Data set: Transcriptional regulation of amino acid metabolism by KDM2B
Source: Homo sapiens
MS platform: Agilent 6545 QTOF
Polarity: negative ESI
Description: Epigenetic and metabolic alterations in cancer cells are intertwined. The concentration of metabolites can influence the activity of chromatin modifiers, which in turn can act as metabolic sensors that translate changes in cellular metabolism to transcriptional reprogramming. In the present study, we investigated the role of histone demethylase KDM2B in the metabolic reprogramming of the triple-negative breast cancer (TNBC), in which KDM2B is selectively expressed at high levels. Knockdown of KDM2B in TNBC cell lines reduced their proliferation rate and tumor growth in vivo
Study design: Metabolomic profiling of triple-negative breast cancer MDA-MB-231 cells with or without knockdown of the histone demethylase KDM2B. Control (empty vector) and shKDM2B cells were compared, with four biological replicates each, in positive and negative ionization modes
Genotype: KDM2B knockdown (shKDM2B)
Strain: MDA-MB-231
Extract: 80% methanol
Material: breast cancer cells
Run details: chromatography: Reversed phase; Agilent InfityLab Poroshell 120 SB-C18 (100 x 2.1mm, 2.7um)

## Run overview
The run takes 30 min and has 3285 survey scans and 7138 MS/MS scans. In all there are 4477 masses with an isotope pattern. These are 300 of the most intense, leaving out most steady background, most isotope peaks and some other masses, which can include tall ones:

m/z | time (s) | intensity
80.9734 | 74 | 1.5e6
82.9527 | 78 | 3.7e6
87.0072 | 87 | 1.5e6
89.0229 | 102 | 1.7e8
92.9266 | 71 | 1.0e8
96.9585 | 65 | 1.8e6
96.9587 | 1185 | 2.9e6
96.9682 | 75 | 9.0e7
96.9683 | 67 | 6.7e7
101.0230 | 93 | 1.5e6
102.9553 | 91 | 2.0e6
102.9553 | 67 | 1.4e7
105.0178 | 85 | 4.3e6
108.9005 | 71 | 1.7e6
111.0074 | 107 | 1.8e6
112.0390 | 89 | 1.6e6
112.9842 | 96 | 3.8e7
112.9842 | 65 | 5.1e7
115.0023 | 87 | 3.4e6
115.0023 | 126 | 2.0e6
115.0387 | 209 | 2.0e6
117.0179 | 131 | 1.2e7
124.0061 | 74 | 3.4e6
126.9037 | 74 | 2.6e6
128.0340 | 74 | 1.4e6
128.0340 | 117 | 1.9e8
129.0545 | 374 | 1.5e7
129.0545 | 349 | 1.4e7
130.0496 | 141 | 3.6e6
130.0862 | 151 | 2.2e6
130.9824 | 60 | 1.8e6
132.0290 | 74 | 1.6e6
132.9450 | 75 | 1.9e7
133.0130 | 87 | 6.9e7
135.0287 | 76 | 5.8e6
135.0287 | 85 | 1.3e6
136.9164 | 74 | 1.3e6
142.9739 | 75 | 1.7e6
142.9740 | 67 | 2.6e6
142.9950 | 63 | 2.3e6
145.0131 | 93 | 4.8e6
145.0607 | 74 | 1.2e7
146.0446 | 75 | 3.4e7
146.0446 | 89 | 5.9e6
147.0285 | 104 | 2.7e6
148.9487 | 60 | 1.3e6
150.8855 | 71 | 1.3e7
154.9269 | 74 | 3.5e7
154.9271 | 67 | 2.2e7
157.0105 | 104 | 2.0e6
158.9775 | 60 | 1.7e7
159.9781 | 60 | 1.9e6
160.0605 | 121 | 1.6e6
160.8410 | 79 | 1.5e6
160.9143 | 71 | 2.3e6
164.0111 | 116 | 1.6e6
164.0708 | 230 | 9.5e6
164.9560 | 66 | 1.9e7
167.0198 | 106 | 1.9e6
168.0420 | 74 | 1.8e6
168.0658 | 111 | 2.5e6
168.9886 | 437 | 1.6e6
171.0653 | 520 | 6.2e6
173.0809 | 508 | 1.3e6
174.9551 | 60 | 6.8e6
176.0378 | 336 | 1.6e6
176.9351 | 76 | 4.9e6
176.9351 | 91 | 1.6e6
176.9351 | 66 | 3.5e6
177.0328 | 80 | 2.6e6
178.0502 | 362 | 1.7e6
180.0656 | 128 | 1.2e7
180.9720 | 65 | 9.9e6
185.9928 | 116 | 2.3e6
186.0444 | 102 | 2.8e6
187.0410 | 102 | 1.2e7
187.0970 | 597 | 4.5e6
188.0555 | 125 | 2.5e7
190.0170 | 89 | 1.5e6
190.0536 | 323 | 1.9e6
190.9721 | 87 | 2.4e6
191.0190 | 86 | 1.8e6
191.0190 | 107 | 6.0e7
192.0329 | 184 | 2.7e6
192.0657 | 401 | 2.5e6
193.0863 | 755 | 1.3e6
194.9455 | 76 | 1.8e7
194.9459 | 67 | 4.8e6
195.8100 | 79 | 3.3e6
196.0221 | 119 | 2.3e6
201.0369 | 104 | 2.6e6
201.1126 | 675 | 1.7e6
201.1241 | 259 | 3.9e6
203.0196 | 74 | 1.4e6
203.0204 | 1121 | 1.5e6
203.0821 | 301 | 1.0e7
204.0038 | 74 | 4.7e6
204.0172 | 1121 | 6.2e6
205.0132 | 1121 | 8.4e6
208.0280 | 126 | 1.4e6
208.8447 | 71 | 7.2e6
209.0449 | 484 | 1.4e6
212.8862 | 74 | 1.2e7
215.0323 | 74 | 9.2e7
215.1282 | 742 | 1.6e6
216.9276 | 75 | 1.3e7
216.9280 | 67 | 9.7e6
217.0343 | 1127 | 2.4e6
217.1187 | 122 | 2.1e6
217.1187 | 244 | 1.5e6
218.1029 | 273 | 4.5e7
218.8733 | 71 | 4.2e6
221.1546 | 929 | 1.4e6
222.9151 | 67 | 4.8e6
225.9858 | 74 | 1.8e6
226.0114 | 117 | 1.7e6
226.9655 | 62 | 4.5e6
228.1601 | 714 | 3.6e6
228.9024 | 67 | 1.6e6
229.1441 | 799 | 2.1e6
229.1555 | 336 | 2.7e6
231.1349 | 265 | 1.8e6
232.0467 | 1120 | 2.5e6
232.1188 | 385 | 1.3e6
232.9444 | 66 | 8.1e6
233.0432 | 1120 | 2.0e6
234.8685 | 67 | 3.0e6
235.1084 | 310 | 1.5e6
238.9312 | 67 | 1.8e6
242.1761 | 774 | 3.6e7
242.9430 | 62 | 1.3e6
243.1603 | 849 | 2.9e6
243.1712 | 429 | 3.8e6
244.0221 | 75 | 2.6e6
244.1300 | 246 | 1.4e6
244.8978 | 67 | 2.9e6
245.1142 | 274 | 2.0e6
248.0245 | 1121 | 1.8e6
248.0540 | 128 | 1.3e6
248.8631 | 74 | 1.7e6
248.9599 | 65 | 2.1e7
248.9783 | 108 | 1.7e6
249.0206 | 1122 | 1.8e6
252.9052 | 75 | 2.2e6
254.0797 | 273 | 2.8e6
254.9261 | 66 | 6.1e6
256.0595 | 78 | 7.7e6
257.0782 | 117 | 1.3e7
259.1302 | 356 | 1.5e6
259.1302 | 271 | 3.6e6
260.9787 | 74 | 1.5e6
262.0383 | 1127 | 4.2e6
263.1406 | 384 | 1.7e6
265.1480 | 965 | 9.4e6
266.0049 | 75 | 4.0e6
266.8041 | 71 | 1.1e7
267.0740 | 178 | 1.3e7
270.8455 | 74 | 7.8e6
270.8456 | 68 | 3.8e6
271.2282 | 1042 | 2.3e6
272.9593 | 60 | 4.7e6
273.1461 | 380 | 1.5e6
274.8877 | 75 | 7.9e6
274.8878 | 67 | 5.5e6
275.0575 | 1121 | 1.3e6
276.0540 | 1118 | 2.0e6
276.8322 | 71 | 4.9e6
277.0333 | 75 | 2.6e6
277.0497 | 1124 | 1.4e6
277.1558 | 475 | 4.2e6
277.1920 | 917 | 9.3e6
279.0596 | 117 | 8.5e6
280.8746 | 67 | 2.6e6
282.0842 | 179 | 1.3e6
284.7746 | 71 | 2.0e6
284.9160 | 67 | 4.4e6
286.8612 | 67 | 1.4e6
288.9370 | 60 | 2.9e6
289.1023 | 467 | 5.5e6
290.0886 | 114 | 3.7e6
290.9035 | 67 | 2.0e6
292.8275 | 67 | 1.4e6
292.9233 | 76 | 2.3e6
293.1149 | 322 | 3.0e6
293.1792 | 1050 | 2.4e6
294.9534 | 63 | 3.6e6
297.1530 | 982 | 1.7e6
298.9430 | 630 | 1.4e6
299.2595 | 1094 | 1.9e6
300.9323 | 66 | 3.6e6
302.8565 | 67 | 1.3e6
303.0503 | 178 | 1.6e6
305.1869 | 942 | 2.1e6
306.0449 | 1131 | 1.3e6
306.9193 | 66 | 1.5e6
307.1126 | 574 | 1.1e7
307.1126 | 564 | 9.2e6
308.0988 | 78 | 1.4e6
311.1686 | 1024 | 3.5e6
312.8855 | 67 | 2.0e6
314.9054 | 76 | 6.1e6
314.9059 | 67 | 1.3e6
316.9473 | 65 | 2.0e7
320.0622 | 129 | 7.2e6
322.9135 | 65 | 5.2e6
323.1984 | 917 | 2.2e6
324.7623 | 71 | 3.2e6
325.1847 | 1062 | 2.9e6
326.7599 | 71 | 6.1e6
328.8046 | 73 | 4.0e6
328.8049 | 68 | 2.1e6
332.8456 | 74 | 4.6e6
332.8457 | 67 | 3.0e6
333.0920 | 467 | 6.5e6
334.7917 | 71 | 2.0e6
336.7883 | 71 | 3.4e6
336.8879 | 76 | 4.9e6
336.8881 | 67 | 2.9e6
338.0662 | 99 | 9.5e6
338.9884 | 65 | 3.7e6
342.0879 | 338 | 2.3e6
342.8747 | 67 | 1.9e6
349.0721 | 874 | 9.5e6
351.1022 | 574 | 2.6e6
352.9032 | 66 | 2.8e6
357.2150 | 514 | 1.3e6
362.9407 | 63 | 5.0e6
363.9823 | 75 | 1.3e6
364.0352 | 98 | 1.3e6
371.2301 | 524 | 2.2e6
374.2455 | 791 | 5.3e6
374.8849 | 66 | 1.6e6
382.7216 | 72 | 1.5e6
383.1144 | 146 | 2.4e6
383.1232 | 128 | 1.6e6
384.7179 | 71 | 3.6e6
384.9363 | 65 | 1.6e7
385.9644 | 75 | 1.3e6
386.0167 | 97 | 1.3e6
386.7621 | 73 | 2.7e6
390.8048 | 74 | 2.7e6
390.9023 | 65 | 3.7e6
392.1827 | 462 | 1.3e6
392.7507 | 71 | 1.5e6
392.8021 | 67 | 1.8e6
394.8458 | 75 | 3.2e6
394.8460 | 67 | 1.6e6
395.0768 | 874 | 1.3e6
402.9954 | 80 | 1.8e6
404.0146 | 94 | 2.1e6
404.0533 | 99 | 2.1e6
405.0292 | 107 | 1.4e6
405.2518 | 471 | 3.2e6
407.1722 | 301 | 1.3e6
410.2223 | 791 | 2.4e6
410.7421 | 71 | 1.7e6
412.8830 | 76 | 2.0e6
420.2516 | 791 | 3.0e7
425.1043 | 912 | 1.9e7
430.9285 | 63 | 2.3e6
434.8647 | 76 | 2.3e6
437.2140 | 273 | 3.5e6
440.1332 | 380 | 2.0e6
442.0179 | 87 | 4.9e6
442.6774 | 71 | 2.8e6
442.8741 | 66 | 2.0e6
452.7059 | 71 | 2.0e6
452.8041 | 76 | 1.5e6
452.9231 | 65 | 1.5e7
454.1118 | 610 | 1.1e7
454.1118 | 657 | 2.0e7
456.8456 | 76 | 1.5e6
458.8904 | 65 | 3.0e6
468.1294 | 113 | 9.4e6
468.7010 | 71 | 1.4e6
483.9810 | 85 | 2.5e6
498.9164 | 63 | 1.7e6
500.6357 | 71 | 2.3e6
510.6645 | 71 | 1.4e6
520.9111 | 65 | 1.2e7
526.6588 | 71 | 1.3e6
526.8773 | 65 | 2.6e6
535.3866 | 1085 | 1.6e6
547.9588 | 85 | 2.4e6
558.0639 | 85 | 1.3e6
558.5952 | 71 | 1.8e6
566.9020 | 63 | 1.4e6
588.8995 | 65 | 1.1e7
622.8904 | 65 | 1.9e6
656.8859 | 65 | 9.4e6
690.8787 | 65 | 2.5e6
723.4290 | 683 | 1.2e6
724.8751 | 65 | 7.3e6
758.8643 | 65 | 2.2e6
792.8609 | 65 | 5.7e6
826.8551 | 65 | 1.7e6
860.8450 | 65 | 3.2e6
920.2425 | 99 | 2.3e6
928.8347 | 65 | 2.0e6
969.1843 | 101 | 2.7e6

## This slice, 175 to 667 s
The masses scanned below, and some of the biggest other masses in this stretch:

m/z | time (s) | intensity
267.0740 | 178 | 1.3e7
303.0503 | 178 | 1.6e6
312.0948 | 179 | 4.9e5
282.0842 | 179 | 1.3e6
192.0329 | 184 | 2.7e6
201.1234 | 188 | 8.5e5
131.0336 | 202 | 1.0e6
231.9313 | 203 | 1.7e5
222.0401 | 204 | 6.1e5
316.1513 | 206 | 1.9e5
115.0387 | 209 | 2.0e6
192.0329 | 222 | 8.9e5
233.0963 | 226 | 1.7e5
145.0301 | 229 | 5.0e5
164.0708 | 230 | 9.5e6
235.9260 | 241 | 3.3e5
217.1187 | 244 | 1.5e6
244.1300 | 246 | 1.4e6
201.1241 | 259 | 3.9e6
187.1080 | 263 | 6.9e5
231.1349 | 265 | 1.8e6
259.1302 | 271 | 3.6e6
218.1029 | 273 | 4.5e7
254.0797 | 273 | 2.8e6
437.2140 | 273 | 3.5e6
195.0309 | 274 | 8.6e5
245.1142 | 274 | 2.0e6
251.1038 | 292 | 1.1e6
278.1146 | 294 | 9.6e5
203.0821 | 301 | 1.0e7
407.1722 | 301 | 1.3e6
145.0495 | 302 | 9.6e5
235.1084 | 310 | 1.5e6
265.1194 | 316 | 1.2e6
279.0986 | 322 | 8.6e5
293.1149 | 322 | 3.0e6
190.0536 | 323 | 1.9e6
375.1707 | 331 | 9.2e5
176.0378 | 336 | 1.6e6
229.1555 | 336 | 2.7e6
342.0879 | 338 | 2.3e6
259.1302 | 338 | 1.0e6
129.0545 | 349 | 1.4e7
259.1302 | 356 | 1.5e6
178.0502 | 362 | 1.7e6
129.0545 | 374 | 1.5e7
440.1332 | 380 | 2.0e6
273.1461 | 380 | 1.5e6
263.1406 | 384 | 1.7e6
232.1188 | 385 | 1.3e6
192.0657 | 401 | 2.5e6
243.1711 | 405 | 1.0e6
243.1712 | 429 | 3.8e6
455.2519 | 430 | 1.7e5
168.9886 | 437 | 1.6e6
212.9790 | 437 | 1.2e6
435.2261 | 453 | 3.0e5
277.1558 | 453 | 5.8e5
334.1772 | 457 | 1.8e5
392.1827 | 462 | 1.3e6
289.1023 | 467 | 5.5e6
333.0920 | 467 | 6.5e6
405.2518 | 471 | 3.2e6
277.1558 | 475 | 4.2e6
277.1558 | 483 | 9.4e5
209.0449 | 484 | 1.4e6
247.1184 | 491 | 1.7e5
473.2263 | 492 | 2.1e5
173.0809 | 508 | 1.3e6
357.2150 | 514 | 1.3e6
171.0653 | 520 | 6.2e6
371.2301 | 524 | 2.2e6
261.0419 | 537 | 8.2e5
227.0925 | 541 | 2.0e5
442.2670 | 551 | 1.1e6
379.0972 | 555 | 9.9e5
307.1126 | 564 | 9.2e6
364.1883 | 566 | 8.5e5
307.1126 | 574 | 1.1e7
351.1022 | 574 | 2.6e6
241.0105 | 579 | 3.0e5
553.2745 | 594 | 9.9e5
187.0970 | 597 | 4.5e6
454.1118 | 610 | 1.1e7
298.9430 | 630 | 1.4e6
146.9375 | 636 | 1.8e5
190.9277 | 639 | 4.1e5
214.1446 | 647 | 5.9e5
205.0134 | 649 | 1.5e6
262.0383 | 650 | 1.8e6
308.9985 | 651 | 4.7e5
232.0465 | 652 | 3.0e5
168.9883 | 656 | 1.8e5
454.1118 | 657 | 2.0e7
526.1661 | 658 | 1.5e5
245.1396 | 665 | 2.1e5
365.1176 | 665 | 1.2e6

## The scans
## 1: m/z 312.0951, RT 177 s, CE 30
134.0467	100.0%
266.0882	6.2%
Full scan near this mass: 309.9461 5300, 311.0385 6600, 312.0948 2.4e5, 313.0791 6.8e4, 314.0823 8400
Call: Composition C11H14N5O6-; not identified further.
Peak assignments:
134.0467 C5H4N5-
266.0882 C10H12N5O4- loss of CH2O2

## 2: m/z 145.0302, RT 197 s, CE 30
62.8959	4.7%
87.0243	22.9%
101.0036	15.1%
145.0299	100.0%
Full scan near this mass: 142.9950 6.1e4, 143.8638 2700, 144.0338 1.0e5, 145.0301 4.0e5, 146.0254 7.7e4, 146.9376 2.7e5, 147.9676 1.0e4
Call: Tentative composition C2H5N6S-.

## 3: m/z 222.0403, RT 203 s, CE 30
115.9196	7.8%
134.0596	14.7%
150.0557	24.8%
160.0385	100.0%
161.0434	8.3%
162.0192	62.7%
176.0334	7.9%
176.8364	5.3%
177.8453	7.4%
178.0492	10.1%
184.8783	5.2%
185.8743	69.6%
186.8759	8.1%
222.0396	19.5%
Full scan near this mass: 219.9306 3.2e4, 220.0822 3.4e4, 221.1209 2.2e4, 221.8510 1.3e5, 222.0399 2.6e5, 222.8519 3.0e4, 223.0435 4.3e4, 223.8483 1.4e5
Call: Composition C10H8NO5-; not identified further.
Peak assignments:
134.0596 C8H8NO- loss of C2O4
150.0557 C8H8NO2- loss of C2O3
160.0385 C9H6NO2- loss of CH2O3
176.0334 C9H6NO3- loss of CH2O2
178.0492 C9H8NO3- loss of CO2
222.0396 C10H8NO5- precursor

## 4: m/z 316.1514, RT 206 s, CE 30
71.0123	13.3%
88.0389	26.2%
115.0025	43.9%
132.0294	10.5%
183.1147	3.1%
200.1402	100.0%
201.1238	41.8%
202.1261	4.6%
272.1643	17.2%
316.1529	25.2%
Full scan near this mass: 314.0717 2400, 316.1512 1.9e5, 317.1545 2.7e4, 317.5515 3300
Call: Composition C13H22N3O6-; not identified further.
Peak assignments:
88.0389 C3H6NO2-
115.0025 C4H3O4-
132.0294 C4H6NO4-
201.1238 C9H17N2O3-

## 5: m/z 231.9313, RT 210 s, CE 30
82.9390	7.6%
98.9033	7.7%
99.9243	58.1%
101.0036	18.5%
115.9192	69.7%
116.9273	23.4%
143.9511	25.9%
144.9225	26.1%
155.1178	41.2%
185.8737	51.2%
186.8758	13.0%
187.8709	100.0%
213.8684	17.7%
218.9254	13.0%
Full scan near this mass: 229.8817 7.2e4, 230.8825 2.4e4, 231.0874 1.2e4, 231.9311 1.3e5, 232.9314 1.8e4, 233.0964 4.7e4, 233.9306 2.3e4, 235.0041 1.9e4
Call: Likely inorganic or metal-containing ion.

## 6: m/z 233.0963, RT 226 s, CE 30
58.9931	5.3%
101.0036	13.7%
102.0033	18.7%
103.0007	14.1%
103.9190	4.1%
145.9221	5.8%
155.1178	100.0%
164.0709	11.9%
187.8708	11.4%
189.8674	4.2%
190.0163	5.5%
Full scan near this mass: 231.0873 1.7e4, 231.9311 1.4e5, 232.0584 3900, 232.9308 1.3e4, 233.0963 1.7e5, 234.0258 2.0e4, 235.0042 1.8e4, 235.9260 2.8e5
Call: Formula candidates: C9H17N2O3S-, score 0.17. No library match.

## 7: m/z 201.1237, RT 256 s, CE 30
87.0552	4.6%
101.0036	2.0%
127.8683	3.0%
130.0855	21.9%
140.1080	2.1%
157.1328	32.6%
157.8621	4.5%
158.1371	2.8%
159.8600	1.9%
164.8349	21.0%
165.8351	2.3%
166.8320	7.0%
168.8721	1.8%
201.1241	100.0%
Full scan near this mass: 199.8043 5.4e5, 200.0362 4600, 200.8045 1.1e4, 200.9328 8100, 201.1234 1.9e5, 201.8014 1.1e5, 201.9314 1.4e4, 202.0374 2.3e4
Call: Losses from the precursor: CO2 to 157.1328. Formula: undetermined. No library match.

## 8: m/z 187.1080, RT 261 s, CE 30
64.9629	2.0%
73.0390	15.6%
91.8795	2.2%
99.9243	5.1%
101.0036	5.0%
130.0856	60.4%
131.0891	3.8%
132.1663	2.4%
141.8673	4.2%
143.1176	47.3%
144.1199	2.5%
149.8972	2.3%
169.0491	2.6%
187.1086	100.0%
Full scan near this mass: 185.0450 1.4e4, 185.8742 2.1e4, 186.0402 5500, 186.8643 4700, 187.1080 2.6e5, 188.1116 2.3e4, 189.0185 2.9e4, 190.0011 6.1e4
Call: Losses from the precursor: CO2 to 143.1176. Formula: undetermined. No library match.

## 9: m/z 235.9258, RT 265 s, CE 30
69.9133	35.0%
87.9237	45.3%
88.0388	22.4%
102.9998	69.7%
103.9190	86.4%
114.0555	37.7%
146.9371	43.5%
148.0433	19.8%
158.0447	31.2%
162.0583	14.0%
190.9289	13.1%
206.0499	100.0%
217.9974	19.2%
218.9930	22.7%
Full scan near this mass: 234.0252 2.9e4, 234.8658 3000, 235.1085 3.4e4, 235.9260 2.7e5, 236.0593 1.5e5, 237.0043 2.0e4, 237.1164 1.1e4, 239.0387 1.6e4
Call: Likely inorganic or metal-containing ion. This scan alone may not settle the call.

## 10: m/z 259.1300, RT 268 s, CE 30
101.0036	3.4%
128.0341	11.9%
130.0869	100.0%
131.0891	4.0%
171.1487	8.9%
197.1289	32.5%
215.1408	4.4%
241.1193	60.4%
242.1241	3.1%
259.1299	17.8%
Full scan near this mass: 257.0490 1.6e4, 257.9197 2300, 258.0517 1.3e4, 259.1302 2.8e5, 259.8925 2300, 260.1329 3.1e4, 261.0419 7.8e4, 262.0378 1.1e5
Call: Ion C11H19N2O5-, likely [M-H]- of C11H20N2O5; structure open. Class: Carboxylic acids and derivatives.
Candidates for C11H20N2O5 [M-H]-, with the chance of each:
Glu-Leu, CC(C)CC(NC(=O)C(N)CCC(=O)O)C(=O)O, p=0.22
glutamylisoleucine, CCC(C)C(NC(=O)C(N)CCC(=O)O)C(=O)O, p=0.11
other, p=0.67
Peak assignments:
128.0341 C5H6NO3-
130.0869 C6H12NO2-
171.1487 C9H19N2O- loss of C2O4
197.1289 C10H17N2O2- loss of CH2O3
259.1299 C11H19N2O5- precursor

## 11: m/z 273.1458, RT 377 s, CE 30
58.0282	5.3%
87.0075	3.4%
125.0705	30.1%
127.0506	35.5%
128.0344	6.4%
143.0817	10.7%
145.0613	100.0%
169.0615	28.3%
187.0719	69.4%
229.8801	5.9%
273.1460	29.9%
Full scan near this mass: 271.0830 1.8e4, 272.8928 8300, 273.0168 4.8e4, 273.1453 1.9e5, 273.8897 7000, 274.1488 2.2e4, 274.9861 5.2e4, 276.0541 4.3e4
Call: Ion C12H21N2O5-, likely [M-H]- of C12H22N2O5; structure open.
Candidates for C12H22N2O5 [M-H]-, with the chance of each:
N(2)-(3-hydroxy-3-methylhexanoyl)-glutamine, CCCC(C)(O)CC(=O)NC(CCC(N)=O)C(=O)O, p=0.11
5-amino-2-(3-hydroxyheptanoylamino)-5-oxopentanoic acid, CCCCC(O)CC(=O)NC(CCC(N)=O)C(=O)O (in silico), p=0.03
other, p=0.86
Peak assignments:
125.0705 C6H9N2O-
127.0506 C5H7N2O2-
128.0344 C5H6NO3-
143.0817 C6H11N2O2-
145.0613 C5H9N2O3-
169.0615 C7H9N2O3-
187.0719 C7H11N2O4- loss of C5H10O
273.1460 C12H21N2O5- precursor

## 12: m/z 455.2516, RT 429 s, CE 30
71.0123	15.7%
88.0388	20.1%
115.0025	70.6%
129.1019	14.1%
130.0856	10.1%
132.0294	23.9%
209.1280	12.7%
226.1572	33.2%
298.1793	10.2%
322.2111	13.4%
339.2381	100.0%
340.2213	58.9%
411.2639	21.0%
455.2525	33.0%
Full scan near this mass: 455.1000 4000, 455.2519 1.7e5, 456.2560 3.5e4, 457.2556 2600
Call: Ion C21H35N4O7-, likely [M-H]- of C21H36N4O7; structure open.
Peak assignments:
88.0388 C3H6NO2-
115.0025 C4H3O4-
129.1019 C6H13N2O-
130.0856 C6H12NO2-
132.0294 C4H6NO4-
209.1280 C11H17N2O2-
298.1793 C19H24NO2-
322.2111 C17H28N3O3-
339.2381 C17H31N4O3-
340.2213 C17H30N3O4-
455.2525 C21H35N4O7- precursor

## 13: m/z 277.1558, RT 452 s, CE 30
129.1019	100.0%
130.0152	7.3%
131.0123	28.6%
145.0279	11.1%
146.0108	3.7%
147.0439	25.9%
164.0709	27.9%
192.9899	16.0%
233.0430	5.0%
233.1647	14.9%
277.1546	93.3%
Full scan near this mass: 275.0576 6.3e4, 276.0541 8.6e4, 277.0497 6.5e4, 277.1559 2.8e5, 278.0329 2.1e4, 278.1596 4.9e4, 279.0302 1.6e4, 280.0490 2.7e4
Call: Composition C15H21N2O3-; not identified further. Class: Carboxylic acids and derivatives.
Peak assignments:
129.1019 C6H13N2O-
145.0279 C9H5O2-
147.0439 C9H7O2-
164.0709 C9H10NO2-
233.1647 C14H21N2O- loss of CO2
277.1546 C15H21N2O3- precursor

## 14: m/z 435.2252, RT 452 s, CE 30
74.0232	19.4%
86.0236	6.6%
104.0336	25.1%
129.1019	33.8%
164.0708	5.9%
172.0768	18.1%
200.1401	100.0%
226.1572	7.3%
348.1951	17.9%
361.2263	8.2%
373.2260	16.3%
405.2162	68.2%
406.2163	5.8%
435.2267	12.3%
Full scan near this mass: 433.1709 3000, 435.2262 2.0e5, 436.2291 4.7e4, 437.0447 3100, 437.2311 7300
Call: Ion C21H31N4O6-, likely [M-H]- of C21H32N4O6; structure open. Class: Polypeptides.
Peak assignments:
74.0232 C2H4NO2-
86.0236 C3H4NO2-
104.0336 C3H6NO3-
129.1019 C6H13N2O-
164.0708 C9H10NO2-

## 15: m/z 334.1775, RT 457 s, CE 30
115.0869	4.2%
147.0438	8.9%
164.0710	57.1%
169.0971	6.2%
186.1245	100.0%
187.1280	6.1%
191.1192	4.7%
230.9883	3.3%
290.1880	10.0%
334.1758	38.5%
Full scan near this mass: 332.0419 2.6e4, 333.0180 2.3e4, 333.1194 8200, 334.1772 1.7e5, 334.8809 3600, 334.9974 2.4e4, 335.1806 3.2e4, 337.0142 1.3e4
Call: Ion C17H24N3O4-, likely [M-H]- of C17H25N3O4; structure open.
Candidates for C17H25N3O4 [M-H]-, with the chance of each:
Gly-Leu-Phe, CC(C)CC(NC(=O)CN)C(=O)NC(Cc1ccccc1)C(=O)O, p=0.07
Gly-Ile-Phe, CCC(C)C(NC(=O)CN)C(=O)NC(Cc1ccccc1)C(=O)O, p=0.04
other, p=0.89
Peak assignments:
115.0869 C5H11N2O-
147.0438 C9H7O2-
164.0710 C9H10NO2-
169.0971 C8H13N2O2-
334.1758 C17H24N3O4- precursor

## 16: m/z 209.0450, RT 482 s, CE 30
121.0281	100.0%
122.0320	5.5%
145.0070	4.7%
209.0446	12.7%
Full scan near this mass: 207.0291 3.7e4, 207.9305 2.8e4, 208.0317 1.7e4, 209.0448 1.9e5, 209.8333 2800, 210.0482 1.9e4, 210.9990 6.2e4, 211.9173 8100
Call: Composition C10H9O5-; not identified further.
Peak assignments:
121.0281 C7H5O2- loss of C3H4O3
209.0446 C10H9O5- precursor

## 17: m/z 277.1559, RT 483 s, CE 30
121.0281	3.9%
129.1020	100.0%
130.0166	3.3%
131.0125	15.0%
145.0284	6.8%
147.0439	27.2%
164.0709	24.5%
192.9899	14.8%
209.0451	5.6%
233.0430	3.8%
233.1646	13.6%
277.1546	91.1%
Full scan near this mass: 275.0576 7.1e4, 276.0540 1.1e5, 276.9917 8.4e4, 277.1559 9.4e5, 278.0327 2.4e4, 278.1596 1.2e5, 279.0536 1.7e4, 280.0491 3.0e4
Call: Composition C15H21N2O3-; not identified further.
Peak assignments:
129.1020 C6H13N2O-
145.0284 C9H5O2-
147.0439 C9H7O2-
164.0709 C9H10NO2-
233.1646 C14H21N2O- loss of CO2
277.1546 C15H21N2O3- precursor

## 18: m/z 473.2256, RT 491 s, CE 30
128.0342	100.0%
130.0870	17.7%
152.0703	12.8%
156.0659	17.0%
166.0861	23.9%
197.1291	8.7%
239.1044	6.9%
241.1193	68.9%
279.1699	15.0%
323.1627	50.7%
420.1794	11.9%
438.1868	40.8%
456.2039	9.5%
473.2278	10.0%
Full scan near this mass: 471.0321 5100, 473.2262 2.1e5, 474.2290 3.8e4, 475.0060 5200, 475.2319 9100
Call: Ion C20H33N4O9-, likely [M-H]- of C20H34N4O9; structure open.
Peak assignments:
128.0342 C5H6NO3-
130.0870 C6H12NO2-
152.0703 C8H10NO2-
156.0659 C7H10NO3-
166.0861 C9H12NO2-
241.1193 C14H15N3O-•
279.1699 C15H23N2O3-

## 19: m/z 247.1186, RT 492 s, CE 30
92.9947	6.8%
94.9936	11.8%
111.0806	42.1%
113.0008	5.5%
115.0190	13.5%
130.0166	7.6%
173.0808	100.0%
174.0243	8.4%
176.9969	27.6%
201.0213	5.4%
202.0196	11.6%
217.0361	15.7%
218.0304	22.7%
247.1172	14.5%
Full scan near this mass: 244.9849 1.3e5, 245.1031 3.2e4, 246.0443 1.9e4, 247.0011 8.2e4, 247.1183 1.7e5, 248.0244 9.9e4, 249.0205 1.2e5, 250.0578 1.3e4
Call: Composition C11H19O6-; not identified further.
Peak assignments:
111.0806 C7H11O-
173.0808 C8H13O4- loss of C3H6O2
247.1172 C11H19O6- precursor

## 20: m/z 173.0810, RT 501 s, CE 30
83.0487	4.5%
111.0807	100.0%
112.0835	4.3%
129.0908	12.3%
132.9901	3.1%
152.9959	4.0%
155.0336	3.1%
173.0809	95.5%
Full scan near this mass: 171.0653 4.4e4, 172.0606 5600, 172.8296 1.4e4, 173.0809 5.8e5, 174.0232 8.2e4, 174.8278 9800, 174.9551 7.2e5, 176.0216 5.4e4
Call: Ion C8H13O4-, likely [M-H]- of C8H14O4; structure open.
Candidates for C8H14O4 [M-H]-, with the chance of each:
Suberic acid, O=C(O)CCCCCCC(=O)O, p=0.23
other, p=0.77
Peak assignments:
83.0487 C5H7O- loss of C3H6O3
111.0807 C7H11O- loss of CH2O3
129.0908 C7H13O2- loss of CO2
173.0809 C8H13O4- precursor

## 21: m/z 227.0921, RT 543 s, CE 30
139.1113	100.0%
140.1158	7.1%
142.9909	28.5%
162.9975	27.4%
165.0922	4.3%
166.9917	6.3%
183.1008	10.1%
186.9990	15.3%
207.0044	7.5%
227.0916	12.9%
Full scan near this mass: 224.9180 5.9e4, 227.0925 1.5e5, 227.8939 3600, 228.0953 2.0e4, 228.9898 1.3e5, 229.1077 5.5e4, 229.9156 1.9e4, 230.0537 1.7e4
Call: Ion C11H15O5-, likely [M-H]- of C11H16O5; structure open.
Candidates for C11H16O5 [M-H]-, with the chance of each:
CC1=CC(=O)OC1(O)CCC(C)CC(=O)O, p=0.06
other, p=0.94
Peak assignments:
139.1113 C9H15O- loss of C2O4
183.1008 C10H15O3- loss of CO2
227.0916 C11H15O5- precursor

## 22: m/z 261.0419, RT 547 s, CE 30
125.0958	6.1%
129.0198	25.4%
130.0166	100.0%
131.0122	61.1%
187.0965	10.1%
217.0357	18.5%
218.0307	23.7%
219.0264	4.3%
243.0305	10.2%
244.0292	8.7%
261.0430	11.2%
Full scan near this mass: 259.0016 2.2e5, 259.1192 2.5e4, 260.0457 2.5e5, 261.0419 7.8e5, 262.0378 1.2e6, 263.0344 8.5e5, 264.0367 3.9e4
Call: Possibly a dimer of the ion at 130.0166. Losses from the precursor: H2O to 243.0305. Formula: undetermined. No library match.

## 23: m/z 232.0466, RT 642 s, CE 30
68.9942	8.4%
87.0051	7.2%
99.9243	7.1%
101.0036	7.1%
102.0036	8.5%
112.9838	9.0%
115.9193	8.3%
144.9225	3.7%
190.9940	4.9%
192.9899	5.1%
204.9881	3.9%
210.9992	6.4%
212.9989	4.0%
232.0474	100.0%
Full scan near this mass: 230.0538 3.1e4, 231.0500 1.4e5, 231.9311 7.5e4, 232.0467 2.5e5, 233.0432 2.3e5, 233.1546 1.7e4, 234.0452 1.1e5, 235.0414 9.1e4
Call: Formula: undetermined. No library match.

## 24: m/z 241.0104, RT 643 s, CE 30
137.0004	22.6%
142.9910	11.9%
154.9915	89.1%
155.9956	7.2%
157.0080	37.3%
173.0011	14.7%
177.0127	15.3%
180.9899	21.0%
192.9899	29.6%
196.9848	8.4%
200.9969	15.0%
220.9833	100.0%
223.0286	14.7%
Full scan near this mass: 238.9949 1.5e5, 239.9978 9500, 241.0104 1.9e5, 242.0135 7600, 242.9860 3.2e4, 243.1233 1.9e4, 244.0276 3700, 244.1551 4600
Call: Tentative composition C6H4F7O2-.

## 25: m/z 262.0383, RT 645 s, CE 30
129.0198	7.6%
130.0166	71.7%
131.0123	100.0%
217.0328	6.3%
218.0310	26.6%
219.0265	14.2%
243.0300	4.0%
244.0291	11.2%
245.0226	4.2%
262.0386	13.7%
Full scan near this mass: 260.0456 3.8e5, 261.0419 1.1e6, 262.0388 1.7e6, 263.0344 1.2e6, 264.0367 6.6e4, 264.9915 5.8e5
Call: Likely metal adduct ion.

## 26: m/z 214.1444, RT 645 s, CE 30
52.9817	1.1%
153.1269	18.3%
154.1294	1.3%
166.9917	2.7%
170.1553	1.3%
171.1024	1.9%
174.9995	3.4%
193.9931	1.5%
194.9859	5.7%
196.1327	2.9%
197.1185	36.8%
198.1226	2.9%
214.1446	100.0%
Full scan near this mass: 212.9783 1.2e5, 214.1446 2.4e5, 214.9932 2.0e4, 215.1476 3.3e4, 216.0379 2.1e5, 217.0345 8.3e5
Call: Tentative composition C11H20NO3-. The call may need more than this one scan.

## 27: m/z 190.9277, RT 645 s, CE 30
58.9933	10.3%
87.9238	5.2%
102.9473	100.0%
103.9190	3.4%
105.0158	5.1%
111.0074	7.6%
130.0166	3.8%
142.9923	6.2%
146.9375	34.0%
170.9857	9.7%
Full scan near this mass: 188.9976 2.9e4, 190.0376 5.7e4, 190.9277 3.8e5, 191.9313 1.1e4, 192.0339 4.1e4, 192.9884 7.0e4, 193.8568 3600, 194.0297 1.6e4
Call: Likely inorganic or metal-containing ion.

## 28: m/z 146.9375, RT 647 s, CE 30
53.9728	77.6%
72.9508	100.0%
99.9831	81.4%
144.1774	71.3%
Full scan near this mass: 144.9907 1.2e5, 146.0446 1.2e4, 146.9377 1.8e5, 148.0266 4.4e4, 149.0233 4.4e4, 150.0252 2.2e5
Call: Likely inorganic or metal-containing ion.

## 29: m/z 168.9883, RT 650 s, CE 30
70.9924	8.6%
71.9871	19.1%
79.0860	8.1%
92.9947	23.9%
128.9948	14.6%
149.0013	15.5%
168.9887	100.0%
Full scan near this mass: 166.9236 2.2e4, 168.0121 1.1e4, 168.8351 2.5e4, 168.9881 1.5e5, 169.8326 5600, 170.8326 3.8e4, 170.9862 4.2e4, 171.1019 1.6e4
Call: Likely inorganic or metal-containing ion. This scan alone may not settle the call.

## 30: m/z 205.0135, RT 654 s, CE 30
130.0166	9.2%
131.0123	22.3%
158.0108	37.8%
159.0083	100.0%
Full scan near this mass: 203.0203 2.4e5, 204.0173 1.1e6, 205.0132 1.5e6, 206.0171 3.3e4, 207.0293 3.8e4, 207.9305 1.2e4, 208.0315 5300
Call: Tentative composition C10H5O5-. Another ion of the same compound would help confirm this.

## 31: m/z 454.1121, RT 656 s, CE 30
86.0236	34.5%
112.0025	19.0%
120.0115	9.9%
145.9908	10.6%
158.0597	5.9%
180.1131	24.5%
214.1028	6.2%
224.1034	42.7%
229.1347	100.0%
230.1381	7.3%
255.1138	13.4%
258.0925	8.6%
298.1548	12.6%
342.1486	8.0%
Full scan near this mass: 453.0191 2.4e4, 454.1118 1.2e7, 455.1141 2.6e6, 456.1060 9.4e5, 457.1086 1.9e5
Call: Tentative composition C19H24N3O6S2-.
Peak assignments:
86.0236 C3H4NO2-
112.0025 C4H2NO3-
120.0115 C3H6NO2S-
145.9908 C4H4NO3S-
158.0597 C10H8NO-
180.1131 C9H14N3O-
214.1028 C5H16N3O6-
224.1034 C12H16O4-•
298.1548 C17H20N3O2-

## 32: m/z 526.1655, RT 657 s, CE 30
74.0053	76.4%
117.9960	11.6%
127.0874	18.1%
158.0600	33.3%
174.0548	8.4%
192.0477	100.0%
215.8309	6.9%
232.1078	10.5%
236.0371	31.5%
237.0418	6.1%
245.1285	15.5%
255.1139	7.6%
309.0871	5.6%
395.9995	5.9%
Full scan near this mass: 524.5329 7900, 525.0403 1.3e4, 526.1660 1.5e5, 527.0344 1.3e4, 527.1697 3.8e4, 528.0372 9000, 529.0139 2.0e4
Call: Ion C26H28N3O7S-, likely [M-H]- of C26H29N3O7S; structure open.
Peak assignments:
117.9960 C3H4NO2S-
127.0874 C6H11N2O-
158.0600 C10H8NO-
174.0548 C10H8NO2-
192.0477 C10H10NOS-
232.1078 C12H14N3O2-
236.0371 C11H10NO3S-
245.1285 C14H17N2O2-

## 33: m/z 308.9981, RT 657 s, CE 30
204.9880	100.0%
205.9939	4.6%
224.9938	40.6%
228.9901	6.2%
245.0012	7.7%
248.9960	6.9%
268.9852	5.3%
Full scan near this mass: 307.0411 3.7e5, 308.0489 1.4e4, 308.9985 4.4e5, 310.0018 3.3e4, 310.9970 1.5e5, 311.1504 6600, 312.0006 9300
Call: Tentative composition C7H5F7NaO4-. Another ion of the same compound would help confirm this.
Peak assignments:
224.9938 C6H3F5NaO2- loss of CH2F2O2

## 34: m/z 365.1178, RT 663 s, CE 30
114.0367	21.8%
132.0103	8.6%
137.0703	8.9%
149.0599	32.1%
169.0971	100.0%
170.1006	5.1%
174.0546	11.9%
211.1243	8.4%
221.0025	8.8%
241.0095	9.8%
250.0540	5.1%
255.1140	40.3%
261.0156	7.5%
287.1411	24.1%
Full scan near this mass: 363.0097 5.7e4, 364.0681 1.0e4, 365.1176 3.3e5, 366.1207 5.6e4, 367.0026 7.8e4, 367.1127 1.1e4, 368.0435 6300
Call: [M-H]- of C17H22N2O5S; best candidate, uncertain: COC(=O)C(NC(=O)Cc1ccccc1)C1NC(C(=O)O)C(C)(C)S1. Class: Carboxylic acids and derivatives.
Candidates for C17H22N2O5S [M-H]-, with the chance of each:
COC(=O)C(NC(=O)Cc1ccccc1)C1NC(C(=O)O)C(C)(C)S1, p=0.54
COC(=O)C(=CNC(C(=O)O)C(C)(C)S)NC(=O)Cc1ccccc1, p=0.06
other, p=0.40
Peak assignments:
114.0367 C5H8NS-
137.0703 C7H9N2O-
149.0599 C9H9O2-
169.0971 C8H13N2O2-
174.0546 C10H8NO2-

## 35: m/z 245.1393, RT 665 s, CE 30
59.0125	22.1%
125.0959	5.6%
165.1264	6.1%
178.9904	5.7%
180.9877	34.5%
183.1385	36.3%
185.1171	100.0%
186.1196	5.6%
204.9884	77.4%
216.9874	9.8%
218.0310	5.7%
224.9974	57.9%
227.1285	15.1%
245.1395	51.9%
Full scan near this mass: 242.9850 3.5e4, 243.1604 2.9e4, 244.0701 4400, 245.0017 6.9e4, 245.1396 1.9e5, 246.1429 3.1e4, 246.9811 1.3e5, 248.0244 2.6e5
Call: Losses from the precursor: C2H4O2 to 185.1171. Formula: undetermined. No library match.

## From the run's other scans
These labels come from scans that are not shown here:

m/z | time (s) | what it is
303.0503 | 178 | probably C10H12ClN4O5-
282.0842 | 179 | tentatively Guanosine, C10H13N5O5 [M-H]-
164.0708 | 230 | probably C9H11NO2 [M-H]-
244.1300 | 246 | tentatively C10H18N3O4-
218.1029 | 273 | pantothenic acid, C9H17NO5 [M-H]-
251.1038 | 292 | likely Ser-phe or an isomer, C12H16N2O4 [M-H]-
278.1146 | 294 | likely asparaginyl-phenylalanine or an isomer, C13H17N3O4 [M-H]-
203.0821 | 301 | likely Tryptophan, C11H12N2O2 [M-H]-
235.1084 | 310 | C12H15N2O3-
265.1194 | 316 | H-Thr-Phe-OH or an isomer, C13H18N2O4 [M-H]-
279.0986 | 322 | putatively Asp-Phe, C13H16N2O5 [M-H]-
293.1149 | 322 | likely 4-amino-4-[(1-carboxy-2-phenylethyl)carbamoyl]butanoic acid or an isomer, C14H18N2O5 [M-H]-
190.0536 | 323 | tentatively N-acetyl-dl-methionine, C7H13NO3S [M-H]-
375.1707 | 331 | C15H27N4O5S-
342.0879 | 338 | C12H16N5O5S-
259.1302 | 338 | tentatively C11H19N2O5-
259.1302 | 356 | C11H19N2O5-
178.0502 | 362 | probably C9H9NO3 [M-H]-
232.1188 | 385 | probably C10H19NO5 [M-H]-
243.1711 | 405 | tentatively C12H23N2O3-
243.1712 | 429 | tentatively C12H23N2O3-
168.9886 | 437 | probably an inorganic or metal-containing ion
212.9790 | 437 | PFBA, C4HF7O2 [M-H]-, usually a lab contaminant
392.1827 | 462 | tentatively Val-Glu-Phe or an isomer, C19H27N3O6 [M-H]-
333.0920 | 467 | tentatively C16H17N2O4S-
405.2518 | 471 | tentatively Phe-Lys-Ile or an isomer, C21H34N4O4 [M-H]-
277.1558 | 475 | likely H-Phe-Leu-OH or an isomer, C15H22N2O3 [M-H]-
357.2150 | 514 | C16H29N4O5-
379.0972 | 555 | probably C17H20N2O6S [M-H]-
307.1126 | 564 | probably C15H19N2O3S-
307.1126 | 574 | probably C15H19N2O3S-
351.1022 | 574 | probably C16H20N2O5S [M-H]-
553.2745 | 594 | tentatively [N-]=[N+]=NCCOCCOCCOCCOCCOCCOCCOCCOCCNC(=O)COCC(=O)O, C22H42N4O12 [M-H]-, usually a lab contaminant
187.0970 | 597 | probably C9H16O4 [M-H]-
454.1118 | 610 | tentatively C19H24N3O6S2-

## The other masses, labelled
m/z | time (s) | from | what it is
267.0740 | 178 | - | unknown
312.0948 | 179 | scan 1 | C11H14N5O6-
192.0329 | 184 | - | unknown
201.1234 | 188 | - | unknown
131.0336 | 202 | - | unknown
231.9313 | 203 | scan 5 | probably an inorganic or metal-containing ion
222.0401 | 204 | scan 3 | C10H8NO5-
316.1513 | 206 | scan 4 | C13H22N3O6-
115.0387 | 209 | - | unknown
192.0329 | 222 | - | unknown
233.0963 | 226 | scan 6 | unknown
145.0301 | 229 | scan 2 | tentatively C2H5N6S-
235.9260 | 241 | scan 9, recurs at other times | probably an inorganic or metal-containing ion (perhaps background, or a peak's tail)
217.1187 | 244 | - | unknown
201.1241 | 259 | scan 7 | unknown
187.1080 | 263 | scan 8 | unknown
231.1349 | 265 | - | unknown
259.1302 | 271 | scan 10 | probably C11H20N2O5 [M-H]-
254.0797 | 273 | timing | probably [M+Cl]- of the molecule that gives 218.1029 (pantothenic acid)
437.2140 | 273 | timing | probably [2M-H]- of the molecule that gives 218.1029 (pantothenic acid)
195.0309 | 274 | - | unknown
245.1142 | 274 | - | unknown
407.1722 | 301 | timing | probably [2M-H]- of the molecule that gives 203.0821 (likely Tryptophan)
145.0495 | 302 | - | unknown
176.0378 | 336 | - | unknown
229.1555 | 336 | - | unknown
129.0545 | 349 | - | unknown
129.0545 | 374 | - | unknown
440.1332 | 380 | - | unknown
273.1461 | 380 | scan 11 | probably C12H22N2O5 [M-H]-
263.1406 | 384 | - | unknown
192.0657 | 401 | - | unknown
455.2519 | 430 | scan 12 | probably C21H36N4O7 [M-H]-
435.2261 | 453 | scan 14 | probably C21H32N4O6 [M-H]-
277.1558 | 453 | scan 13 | C15H21N2O3-
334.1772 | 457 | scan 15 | probably C17H25N3O4 [M-H]-
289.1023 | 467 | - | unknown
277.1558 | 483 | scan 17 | C15H21N2O3-
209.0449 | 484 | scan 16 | C10H9O5-
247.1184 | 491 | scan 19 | C11H19O6-
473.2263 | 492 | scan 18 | probably C20H34N4O9 [M-H]-
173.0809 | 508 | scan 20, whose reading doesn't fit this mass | unknown
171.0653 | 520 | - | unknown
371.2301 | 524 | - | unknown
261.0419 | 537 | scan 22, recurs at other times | unknown (perhaps background, or a peak's tail)
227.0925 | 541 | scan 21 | probably C11H16O5 [M-H]-
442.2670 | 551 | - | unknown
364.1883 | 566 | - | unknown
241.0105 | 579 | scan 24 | tentatively C6H4F7O2-
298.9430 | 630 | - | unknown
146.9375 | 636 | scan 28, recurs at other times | probably an inorganic or metal-containing ion (perhaps background, or a peak's tail)
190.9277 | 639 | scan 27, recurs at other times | probably an inorganic or metal-containing ion (perhaps background, or a peak's tail)
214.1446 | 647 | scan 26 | tentatively C11H20NO3-
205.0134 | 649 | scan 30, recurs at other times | tentatively C10H5O5- (perhaps background, or a peak's tail)
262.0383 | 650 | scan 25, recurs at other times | probably a metal adduct ion (perhaps background, or a peak's tail)
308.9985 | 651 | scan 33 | tentatively C7H5F7NaO4-
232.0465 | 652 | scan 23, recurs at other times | unknown (perhaps background, or a peak's tail)
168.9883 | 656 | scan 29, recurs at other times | probably an inorganic or metal-containing ion (perhaps background, or a peak's tail)
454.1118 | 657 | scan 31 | tentatively C19H24N3O6S2-
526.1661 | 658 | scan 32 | probably C26H29N3O7S [M-H]-
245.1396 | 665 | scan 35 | unknown
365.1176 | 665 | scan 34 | tentatively COC(=O)C(NC(=O)Cc1ccccc1)C1NC(C(=O)O)C(C)(C)S1, C17H22N2O5S [M-H]-

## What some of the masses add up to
- At 273 s, 3 masses probably come from one molecule, pantothenic acid (C9H17NO5): 218.1029 [M-H]-, 254.0797 [M+Cl]- and 437.2140 [2M-H]-.
- At 301 s, 2 masses probably come from one molecule, likely Tryptophan (C11H12N2O2): 203.0821 [M-H]- and 407.1722 [2M-H]-.